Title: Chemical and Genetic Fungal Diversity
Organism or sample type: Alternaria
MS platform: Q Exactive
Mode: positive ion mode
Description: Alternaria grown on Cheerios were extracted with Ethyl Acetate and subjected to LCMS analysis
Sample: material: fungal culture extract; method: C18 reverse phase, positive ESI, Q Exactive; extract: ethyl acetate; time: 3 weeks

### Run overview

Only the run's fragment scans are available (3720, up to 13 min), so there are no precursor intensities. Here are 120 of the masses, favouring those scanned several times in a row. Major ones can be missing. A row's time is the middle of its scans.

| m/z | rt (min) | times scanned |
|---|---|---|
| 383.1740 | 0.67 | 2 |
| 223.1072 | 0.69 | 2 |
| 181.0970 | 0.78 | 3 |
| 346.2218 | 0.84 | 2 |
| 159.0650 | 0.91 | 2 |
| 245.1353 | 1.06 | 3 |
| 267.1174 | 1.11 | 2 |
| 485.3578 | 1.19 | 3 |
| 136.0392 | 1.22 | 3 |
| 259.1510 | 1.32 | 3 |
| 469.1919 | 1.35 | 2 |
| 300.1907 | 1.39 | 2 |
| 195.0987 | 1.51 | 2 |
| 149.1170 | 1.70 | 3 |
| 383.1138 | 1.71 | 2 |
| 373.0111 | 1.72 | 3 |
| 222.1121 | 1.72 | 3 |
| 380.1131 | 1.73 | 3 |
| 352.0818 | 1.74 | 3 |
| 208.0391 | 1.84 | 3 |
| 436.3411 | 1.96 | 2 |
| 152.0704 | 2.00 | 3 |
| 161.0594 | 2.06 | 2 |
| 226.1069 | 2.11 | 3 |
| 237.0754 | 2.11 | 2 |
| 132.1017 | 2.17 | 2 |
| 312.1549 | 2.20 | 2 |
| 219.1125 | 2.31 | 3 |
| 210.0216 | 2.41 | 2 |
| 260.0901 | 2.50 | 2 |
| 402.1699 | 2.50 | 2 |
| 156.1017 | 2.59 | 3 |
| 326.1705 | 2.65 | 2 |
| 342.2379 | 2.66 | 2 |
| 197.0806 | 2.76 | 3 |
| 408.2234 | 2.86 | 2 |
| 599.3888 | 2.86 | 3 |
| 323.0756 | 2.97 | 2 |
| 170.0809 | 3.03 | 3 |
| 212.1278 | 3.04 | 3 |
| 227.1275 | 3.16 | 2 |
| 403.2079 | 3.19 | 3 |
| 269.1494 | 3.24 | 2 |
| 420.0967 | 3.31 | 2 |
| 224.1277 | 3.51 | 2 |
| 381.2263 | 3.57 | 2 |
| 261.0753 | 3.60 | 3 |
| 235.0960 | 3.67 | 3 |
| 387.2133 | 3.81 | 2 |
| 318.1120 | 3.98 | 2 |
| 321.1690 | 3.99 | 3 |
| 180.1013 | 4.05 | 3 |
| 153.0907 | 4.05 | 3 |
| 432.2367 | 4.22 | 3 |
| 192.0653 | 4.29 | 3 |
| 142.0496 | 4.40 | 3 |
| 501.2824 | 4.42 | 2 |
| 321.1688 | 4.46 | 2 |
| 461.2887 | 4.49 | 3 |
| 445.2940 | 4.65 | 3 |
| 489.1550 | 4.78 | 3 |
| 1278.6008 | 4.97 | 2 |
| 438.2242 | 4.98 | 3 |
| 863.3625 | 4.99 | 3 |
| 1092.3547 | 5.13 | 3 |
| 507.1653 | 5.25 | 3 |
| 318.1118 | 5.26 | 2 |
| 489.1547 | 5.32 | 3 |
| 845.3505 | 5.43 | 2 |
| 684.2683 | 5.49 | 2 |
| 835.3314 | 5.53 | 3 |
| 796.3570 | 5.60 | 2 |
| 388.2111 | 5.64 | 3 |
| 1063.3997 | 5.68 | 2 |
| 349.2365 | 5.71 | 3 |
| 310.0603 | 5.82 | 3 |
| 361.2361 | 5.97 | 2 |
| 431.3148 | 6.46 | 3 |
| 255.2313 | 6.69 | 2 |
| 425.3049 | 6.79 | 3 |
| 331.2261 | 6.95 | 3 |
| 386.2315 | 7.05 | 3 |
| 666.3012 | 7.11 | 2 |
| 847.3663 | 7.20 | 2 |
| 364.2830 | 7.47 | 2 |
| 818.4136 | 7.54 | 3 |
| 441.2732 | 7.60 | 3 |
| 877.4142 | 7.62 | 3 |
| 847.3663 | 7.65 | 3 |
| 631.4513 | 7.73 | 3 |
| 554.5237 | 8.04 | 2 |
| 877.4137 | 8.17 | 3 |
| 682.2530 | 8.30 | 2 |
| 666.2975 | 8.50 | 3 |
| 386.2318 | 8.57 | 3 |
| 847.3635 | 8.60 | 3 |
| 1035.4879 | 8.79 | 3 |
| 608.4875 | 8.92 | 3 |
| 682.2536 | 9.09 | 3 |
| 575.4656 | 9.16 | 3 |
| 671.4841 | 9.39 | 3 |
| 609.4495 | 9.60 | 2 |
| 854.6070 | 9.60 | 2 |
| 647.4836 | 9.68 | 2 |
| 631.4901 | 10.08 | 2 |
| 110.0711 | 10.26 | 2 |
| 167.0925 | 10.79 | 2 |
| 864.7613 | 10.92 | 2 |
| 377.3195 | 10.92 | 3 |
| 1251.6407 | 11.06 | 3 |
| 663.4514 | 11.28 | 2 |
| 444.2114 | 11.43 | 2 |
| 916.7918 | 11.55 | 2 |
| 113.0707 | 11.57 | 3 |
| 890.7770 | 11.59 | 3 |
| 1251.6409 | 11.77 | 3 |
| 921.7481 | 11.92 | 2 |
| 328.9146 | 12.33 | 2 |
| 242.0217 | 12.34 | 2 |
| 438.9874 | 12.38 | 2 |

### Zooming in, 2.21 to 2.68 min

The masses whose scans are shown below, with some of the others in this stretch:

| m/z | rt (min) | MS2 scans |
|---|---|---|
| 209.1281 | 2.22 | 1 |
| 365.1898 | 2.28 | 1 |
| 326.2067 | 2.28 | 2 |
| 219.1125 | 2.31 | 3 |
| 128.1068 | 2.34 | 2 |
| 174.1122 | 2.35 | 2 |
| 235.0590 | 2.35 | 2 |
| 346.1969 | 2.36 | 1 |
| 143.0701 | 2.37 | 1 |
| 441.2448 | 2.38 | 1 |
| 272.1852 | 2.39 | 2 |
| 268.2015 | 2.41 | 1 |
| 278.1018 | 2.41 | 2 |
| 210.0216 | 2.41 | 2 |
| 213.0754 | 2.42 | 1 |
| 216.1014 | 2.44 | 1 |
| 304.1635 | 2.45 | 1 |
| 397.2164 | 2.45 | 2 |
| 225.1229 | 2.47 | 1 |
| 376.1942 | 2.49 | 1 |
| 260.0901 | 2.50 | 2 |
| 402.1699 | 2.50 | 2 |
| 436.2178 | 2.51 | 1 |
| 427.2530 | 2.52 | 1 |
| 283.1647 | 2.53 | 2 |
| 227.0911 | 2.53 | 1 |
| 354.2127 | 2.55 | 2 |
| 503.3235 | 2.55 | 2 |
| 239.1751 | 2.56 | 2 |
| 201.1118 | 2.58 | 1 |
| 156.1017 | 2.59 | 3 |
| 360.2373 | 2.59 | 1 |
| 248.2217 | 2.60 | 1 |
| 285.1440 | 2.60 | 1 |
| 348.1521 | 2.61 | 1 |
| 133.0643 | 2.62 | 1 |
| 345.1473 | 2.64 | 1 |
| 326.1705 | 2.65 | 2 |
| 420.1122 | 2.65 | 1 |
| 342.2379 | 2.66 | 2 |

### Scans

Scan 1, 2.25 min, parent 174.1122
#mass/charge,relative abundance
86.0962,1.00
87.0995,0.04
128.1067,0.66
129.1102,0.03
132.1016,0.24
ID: [M+H]+ of N-acetyl-l-leucine (C8H15NO3); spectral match. CC(=O)NC(CC(C)C)C(=O)O Ambiguous: N-Acetyl-D-allo-isoleucine (CCC(C)C(N=C(C)O)C(=O)O) fits too.
Annotated peaks:
  132.1016 = C6H14NO2+ loss of C2H2O
  128.1067 = C7H14NO+ loss of CH2O2
  86.0962 = C5H12N+ loss of C3H4O3

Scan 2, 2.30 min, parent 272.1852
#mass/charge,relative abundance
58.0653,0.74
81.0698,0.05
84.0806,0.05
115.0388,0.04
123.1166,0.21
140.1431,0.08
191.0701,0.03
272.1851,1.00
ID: Likely formula C14H25NO4 ([M+H]+, ion C14H26NO4+).
Candidates for C14H25NO4 [M+H]+, with the chance of each:
  COC(=O)CCC(=O)OC1CC(C)(C)NC(C)(C)C1: 0.25
  CC1(C)CC(OC(=O)CCCC(=O)O)CC(C)(C)N1: 0.23
  CC(CC(=O)OC1CC(C)(C)NC(C)(C)C1)C(=O)O: 0.04
  none of these: 0.48
Annotated peaks:
  272.1851 = precursor
  140.1431 = C9H18N+ loss of C5H8O4
  123.1166 = C9H15+ loss of C5H11NO4
  115.0388 = C5H7O3+ loss of C9H19NO
  84.0806 = C5H10N+ loss of C9H16O4
  81.0698 = C6H9+ loss of C8H17NO4
  58.0653 = C3H8N+

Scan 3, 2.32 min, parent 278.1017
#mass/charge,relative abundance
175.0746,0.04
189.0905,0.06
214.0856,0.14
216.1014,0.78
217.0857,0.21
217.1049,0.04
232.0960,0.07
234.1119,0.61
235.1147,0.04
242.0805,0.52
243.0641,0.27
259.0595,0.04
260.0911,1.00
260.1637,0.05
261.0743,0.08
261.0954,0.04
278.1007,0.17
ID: The ion is C14H16NO5+.
Annotated peaks:
  278.1007 = precursor
  260.0911 = C14H14NO4+ loss of H2O
  243.0641 = C14H11O4+ loss of H2O + NH3
  242.0805 = C14H12NO3+ loss of 2 H2O
  234.1119 = C13H16NO3+ loss of CO2
  232.0960 = C13H14NO3+ loss of CH2O2
  217.0857 = C13H13O3+ loss of CH3NO2
  216.1014 = C13H14NO2+ loss of CH2O3
  214.0856 = C13H12NO2+ loss of CH2O2 + H2O
  189.0905 = C12H13O2+ loss of C2H3NO3

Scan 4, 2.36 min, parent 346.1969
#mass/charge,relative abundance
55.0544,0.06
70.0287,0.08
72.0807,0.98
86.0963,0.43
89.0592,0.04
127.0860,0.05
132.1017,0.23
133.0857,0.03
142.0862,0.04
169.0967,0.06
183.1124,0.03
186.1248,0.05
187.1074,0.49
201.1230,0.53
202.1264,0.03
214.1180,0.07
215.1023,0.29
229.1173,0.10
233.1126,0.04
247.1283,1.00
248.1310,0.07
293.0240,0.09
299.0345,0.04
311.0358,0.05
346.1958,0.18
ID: Likely formula C15H27N3O6 ([M+H]+, ion C15H28N3O6+). Class: Polypeptides.
Candidates for C15H27N3O6 [M+H]+, with the chance of each:
  Val-Asp-Ile, CCC(C)C(NC(=O)C(CC(=O)O)NC(=O)C(N)C(C)C)C(=O)O: 0.09
  Val-Asp-Leu, CC(C)CC(NC(=O)C(CC(=O)O)NC(=O)C(N)C(C)C)C(=O)O: 0.07
  none of these: 0.84
Annotated peaks:
  346.1958 = precursor
  247.1283 = C10H19N2O5+ loss of C5H9NO
  229.1173 = C10H17N2O4+ loss of C5H11NO2
  215.1023 = C9H15N2O4+ loss of C6H13NO2
  214.1180 = C9H16N3O3+ loss of C6H12O3
  201.1230 = C9H17N2O3+ loss of C6H11NO3
  187.1074 = C8H15N2O3+ loss of C7H13NO3
  169.0967 = C8H13N2O2+ loss of C7H15NO4
  132.1017 = C6H14NO2+
  127.0860 = C6H11N2O+
  89.0592 = C4H9O2+
  86.0963 = C5H12N+
  72.0807 = C4H10N+
  70.0287 = C3H4NO+
  55.0544 = C4H7+

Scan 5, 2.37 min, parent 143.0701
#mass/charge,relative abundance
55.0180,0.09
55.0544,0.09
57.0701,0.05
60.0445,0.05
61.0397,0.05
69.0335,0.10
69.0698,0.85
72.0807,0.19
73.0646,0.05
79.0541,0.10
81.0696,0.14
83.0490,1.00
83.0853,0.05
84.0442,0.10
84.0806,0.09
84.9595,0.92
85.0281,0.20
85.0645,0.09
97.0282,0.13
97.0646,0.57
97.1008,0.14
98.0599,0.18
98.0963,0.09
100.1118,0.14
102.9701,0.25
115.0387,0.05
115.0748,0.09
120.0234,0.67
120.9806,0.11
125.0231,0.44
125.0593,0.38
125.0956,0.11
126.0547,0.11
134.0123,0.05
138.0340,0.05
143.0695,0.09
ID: The ion is C7H11O3+.
Annotated peaks:
  143.0695 = precursor
  125.0593 = C7H9O2+ loss of H2O
  115.0748 = C6H11O2+ loss of CO
  115.0387 = C5H7O3+ loss of C2H4
  97.0646 = C6H9O+ loss of CH2O2
  97.0282 = C5H5O2+ loss of C2H6O
  85.0645 = C5H9O+ loss of C2H2O2
  85.0281 = C4H5O2+ loss of C3H6O
  83.0490 = C5H7O+ loss of C2H4O2
  81.0696 = C6H9+ loss of CH2O3
  79.0541 = C6H7+ loss of CH2O2 + H2O
  73.0646 = C4H9O+ loss of C3H2O2
  69.0698 = C5H9+ loss of C2H2O3
  69.0335 = C4H5O+ loss of C3H6O2
  57.0701 = C4H9+ loss of C3H2O3
  55.0544 = C4H7+ loss of C3H4O3
  55.0180 = C3H3O+ loss of C4H8O2

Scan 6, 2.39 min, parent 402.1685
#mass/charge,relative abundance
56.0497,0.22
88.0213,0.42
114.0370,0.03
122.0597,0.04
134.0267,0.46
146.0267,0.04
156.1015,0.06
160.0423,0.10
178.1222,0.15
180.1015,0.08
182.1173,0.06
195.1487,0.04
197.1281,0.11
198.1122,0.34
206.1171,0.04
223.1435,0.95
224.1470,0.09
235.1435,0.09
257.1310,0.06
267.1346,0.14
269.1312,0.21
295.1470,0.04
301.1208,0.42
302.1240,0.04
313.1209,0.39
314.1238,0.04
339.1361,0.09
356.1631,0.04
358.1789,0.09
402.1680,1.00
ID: Likely formula C17H27N3O6S ([M+H]+, ion C17H28N3O6S+).
Annotated peaks:
  402.1680 = precursor
  358.1789 = C16H28N3O4S+ loss of CO2
  356.1631 = C16H26N3O4S+ loss of CH2O2
  339.1361 = C16H23N2O4S+ loss of CH5NO2
  313.1209 = C14H21N2O4S+ loss of C3H7NO2
  301.1208 = C13H21N2O4S+ loss of C4H7NO2
  269.1312 = C13H21N2O2S+ loss of C4H7NO4
  257.1310 = C12H21N2O2S+ loss of C5H7NO4
  235.1435 = C13H19N2O2+ loss of C4H9NO4S
  223.1435 = C12H19N2O2+ loss of C5H9NO4S
  198.1122 = C10H16NO3+
  197.1281 = C10H17N2O2+
  182.1173 = C10H16NO2+
  180.1015 = C10H14NO2+
  178.1222 = C11H16NO+
  160.0423 = C6H10NO2S+
  156.1015 = C8H14NO2+
  146.0267 = C5H8NO2S+
  134.0267 = C4H8NO2S+
  88.0213 = C3H6NS+
  56.0497 = C3H6N+

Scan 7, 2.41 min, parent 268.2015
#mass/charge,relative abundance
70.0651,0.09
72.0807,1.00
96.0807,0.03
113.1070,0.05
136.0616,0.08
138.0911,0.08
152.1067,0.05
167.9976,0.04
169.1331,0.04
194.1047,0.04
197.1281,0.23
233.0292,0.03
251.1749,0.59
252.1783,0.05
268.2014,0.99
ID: Likely formula C14H25N3O2 ([M+H]+, ion C14H26N3O2+).
Annotated peaks:
  268.2014 = precursor
  251.1749 = C14H23N2O2+ loss of NH3
  197.1281 = C10H17N2O2+ loss of C4H9N
  152.1067 = C9H14NO+ loss of C5H12N2O
  138.0911 = C8H12NO+ loss of C6H14N2O
  113.1070 = C6H13N2+ loss of C8H13NO2
  72.0807 = C4H10N+ loss of C10H16N2O2
  70.0651 = C4H8N+ loss of C10H18N2O2

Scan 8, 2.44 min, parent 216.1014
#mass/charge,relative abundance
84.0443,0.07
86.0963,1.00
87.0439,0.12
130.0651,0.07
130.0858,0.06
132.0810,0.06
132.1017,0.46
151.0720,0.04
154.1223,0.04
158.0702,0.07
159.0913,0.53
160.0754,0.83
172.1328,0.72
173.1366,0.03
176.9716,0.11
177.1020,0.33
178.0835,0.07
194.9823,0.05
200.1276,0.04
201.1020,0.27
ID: Ion formula probably C13H14NO2+. Much of the strong signal is not assigned to this ion.

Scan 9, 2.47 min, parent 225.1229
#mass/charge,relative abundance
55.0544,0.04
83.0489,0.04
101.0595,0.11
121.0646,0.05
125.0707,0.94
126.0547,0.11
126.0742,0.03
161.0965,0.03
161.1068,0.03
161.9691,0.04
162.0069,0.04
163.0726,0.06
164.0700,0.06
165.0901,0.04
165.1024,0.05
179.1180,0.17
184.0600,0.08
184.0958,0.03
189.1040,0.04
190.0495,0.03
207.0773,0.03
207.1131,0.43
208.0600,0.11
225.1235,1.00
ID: Ion formula probably C11H17N2O3+.
Annotated peaks:
  225.1235 = precursor
  207.1131 = C11H15N2O2+ loss of H2O
  179.1180 = C10H15N2O+ loss of CH2O2
  165.1024 = C9H13N2O+ loss of C2H4O2
  164.0700 = C9H10NO2+ loss of C2H7NO
  126.0547 = C6H8NO2+ loss of C5H9NO
  125.0707 = C6H9N2O+ loss of C5H8O2
  121.0646 = C8H9O+ loss of C3H8N2O2
  101.0595 = C5H9O2+ loss of C6H8N2O
  55.0544 = C4H7+ loss of C7H10N2O3

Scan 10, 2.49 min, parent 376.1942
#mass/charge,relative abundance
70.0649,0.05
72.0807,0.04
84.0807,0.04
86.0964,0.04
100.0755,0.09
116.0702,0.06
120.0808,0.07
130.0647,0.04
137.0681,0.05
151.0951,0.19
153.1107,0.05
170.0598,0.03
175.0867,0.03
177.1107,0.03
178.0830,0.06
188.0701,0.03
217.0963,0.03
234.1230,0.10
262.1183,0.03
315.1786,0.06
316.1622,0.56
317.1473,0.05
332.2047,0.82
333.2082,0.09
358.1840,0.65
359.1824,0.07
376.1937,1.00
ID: Losses from the precursor: H2O to 358.1840, CO2 to 332.2047. Low-mass fragments fit 120.0808 C8H10N+, 116.0702 C5H10NO2+, 100.0755 C5H10NO+, 86.0964 C5H12N+, 72.0807 C4H10N+, 70.0649 C4H8N+.

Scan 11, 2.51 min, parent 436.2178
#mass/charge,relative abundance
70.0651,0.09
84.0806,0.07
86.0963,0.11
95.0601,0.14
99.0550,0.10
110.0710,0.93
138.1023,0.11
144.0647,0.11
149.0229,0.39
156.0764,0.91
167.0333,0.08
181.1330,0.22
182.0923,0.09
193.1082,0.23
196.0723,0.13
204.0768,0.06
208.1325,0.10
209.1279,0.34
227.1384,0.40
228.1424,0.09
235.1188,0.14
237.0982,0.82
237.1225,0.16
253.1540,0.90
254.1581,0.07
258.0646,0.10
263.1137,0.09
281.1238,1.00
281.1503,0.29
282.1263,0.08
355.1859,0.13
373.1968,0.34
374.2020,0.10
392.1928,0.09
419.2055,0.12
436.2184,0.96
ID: The ion is C20H30N5O6+.
Annotated peaks:
  436.2184 = precursor
  392.1928 = C18H26N5O5+ loss of C2H4O
  355.1859 = C17H27N2O6+ loss of C3H3N3
  281.1238 = C12H17N4O4+ loss of C8H13NO2
  263.1137 = C12H15N4O3+ loss of C8H15NO3
  253.1540 = C13H21N2O3+ loss of C7H9N3O3
  237.1225 = C12H17N2O3+ loss of C8H13N3O3
  237.0982 = C10H13N4O3+ loss of C10H17NO3
  235.1188 = C11H15N4O2+
  227.1384 = C11H19N2O3+
  209.1279 = C11H17N2O2+
  208.1325 = C12H18NO2+
  204.0768 = C10H10N3O2+
  193.1082 = C9H13N4O+
  182.0923 = C8H12N3O2+
  181.1330 = C10H17N2O+
  167.0333 = C8H7O4+
  156.0764 = C6H10N3O2+
  149.0229 = C8H5O3+
  144.0647 = C6H10NO3+
  138.1023 = C7H12N3+
  110.0710 = C5H8N3+
  99.0550 = C4H7N2O+
  95.0601 = C5H7N2+
  86.0963 = C5H12N+
  84.0806 = C5H10N+
  70.0651 = C4H8N+

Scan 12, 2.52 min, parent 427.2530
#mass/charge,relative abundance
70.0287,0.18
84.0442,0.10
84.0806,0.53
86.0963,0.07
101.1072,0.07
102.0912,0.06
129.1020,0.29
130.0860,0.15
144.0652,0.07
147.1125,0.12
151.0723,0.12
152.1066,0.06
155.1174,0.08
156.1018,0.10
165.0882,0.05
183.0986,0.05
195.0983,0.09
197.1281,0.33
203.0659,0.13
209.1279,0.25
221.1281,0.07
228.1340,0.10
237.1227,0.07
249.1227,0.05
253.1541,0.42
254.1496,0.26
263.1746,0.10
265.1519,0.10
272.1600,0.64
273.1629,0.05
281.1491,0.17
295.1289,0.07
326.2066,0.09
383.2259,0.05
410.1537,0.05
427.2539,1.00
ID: Low-mass fragments fit 156.1018 C8H14NO2+, 155.1174 C8H15N2O+, 152.1066 C9H14NO+, 147.1125 C6H15N2O2+, 144.0652 C6H10NO3+, 130.0860 C6H12NO2+, 129.1020 C6H13N2O+, 102.0912 C5H12NO+, 101.1072 C5H13N2+, 86.0963 C5H12N+, 84.0806 C5H10N+, 84.0442 C4H6NO+, 70.0287 C3H4NO+. Possible markers: 84.0806 (lysine or pipecolate immonium), 84.0442 (glutamate or glutamine fragment).

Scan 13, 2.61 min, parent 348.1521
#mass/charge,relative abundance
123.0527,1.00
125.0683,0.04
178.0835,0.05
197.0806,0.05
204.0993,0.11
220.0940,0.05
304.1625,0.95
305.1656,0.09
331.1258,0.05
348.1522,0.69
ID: Likely formula C15H23N3O5 ([M+Na]+, ion C15H23N3NaO5+).
Annotated peaks:
  348.1522 = precursor
  331.1258 = C15H20N2NaO5+ loss of NH3
  304.1625 = C14H23N3NaO3+ loss of CO2
  220.0940 = C10H15NNaO3+ loss of C5H8N2O2
  204.0993 = C10H15NNaO2+ loss of C5H8N2O3
  197.0806 = C10H13O4+ loss of C5H10N3NaO
  178.0835 = C8H13NNaO2+ loss of C7H10N2O3
  125.0683 = C4H10N2NaO+
  123.0527 = C4H8N2NaO+

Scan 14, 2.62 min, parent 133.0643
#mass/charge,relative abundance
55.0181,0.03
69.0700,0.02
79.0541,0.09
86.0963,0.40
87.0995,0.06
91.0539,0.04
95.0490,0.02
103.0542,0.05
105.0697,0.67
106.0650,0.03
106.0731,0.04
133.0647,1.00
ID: Losses from the precursor: CO to 105.0697. Low-mass fragments fit 105.0697 C8H9+, 103.0542 C8H7+, 91.0539 C7H7+, 86.0963 C5H12N+, 79.0541 C6H7+. Possible markers: 86.0963 (leucine or isoleucine immonium).

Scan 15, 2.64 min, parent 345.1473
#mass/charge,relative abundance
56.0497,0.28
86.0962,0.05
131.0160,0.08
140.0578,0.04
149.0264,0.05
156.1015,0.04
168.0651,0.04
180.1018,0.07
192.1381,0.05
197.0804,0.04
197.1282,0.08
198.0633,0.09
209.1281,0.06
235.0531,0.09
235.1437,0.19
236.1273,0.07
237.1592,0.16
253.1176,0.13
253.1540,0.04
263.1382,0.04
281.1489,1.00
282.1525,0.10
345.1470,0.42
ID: Ion formula probably C15H25N2O5S+.
Annotated peaks:
  345.1470 = precursor
  281.1489 = C14H21N2O4+ loss of CH4OS
  253.1540 = C13H21N2O3+ loss of C2H4O2S
  253.1176 = C12H17N2O4+ loss of C3H8OS
  237.1592 = C13H21N2O2+ loss of C2H4O3S
  236.1273 = C13H18NO3+ loss of C2H7NO2S
  235.1437 = C13H19N2O2+ loss of C2H6O3S
  209.1281 = C11H17N2O2+ loss of C4H8O3S
  197.1282 = C10H17N2O2+ loss of C5H8O3S
  197.0804 = C10H13O4+ loss of C5H12N2OS
  192.1381 = C12H18NO+ loss of C3H7NO4S
  180.1018 = C10H14NO2+ loss of C5H11NO3S
  168.0651 = C8H10NO3+ loss of C7H15NO2S
  149.0264 = C5H9O3S+ loss of C10H16N2O2
  131.0160 = C5H7O2S+
  86.0962 = C5H12N+
  56.0497 = C3H6N+

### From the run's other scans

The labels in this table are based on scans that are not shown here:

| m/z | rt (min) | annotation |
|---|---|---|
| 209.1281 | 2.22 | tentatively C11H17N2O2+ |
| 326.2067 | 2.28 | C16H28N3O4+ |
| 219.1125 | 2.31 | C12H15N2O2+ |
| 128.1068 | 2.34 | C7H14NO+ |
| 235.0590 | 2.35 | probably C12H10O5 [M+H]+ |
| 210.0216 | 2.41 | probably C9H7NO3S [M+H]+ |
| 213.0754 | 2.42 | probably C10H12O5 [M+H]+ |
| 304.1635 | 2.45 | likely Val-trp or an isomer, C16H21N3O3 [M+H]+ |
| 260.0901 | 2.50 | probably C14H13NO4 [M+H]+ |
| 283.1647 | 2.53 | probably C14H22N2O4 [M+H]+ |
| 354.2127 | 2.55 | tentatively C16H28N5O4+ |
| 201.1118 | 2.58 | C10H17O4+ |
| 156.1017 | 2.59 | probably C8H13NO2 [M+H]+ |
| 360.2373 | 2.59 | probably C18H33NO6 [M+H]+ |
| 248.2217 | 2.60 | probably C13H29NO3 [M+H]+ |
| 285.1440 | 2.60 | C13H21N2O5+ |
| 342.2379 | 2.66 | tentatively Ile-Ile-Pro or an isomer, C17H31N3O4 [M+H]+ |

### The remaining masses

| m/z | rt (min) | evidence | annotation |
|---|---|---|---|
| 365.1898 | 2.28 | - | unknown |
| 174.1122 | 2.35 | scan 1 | putatively N-acetyl-l-leucine or an isomer, C8H15NO3 [M+H]+ |
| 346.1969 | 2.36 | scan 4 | probably C15H27N3O6 [M+H]+ |
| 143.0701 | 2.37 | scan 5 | C7H11O3+ |
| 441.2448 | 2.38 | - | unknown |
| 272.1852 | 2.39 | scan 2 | probably C14H25NO4 [M+H]+ |
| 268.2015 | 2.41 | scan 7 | probably C14H25N3O2 [M+H]+ |
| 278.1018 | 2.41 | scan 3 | C14H16NO5+ |
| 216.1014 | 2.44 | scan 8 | tentatively C13H14NO2+ (the spectrum may be mixed) |
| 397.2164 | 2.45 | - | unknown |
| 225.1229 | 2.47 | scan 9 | tentatively C11H17N2O3+ |
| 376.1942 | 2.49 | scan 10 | unknown |
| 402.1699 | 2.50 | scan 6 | probably C17H27N3O6S [M+H]+ |
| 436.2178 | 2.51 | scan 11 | C20H30N5O6+ |
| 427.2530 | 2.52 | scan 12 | unknown |
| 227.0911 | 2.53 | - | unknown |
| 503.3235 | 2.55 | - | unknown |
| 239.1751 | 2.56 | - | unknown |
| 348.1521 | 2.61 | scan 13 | probably C15H23N3O5 [M+Na]+ |
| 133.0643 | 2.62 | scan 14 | unknown |
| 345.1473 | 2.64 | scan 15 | tentatively C15H25N2O5S+ |
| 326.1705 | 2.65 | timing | probably [M+H]+ of the molecule that gives 348.1521 (C15H23N3O5) |
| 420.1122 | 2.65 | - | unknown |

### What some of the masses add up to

- At 2.61 min, 2 masses probably come from one molecule, C15H23N3O5: 348.1521 [M+Na]+ and 326.1705 [M+H]+.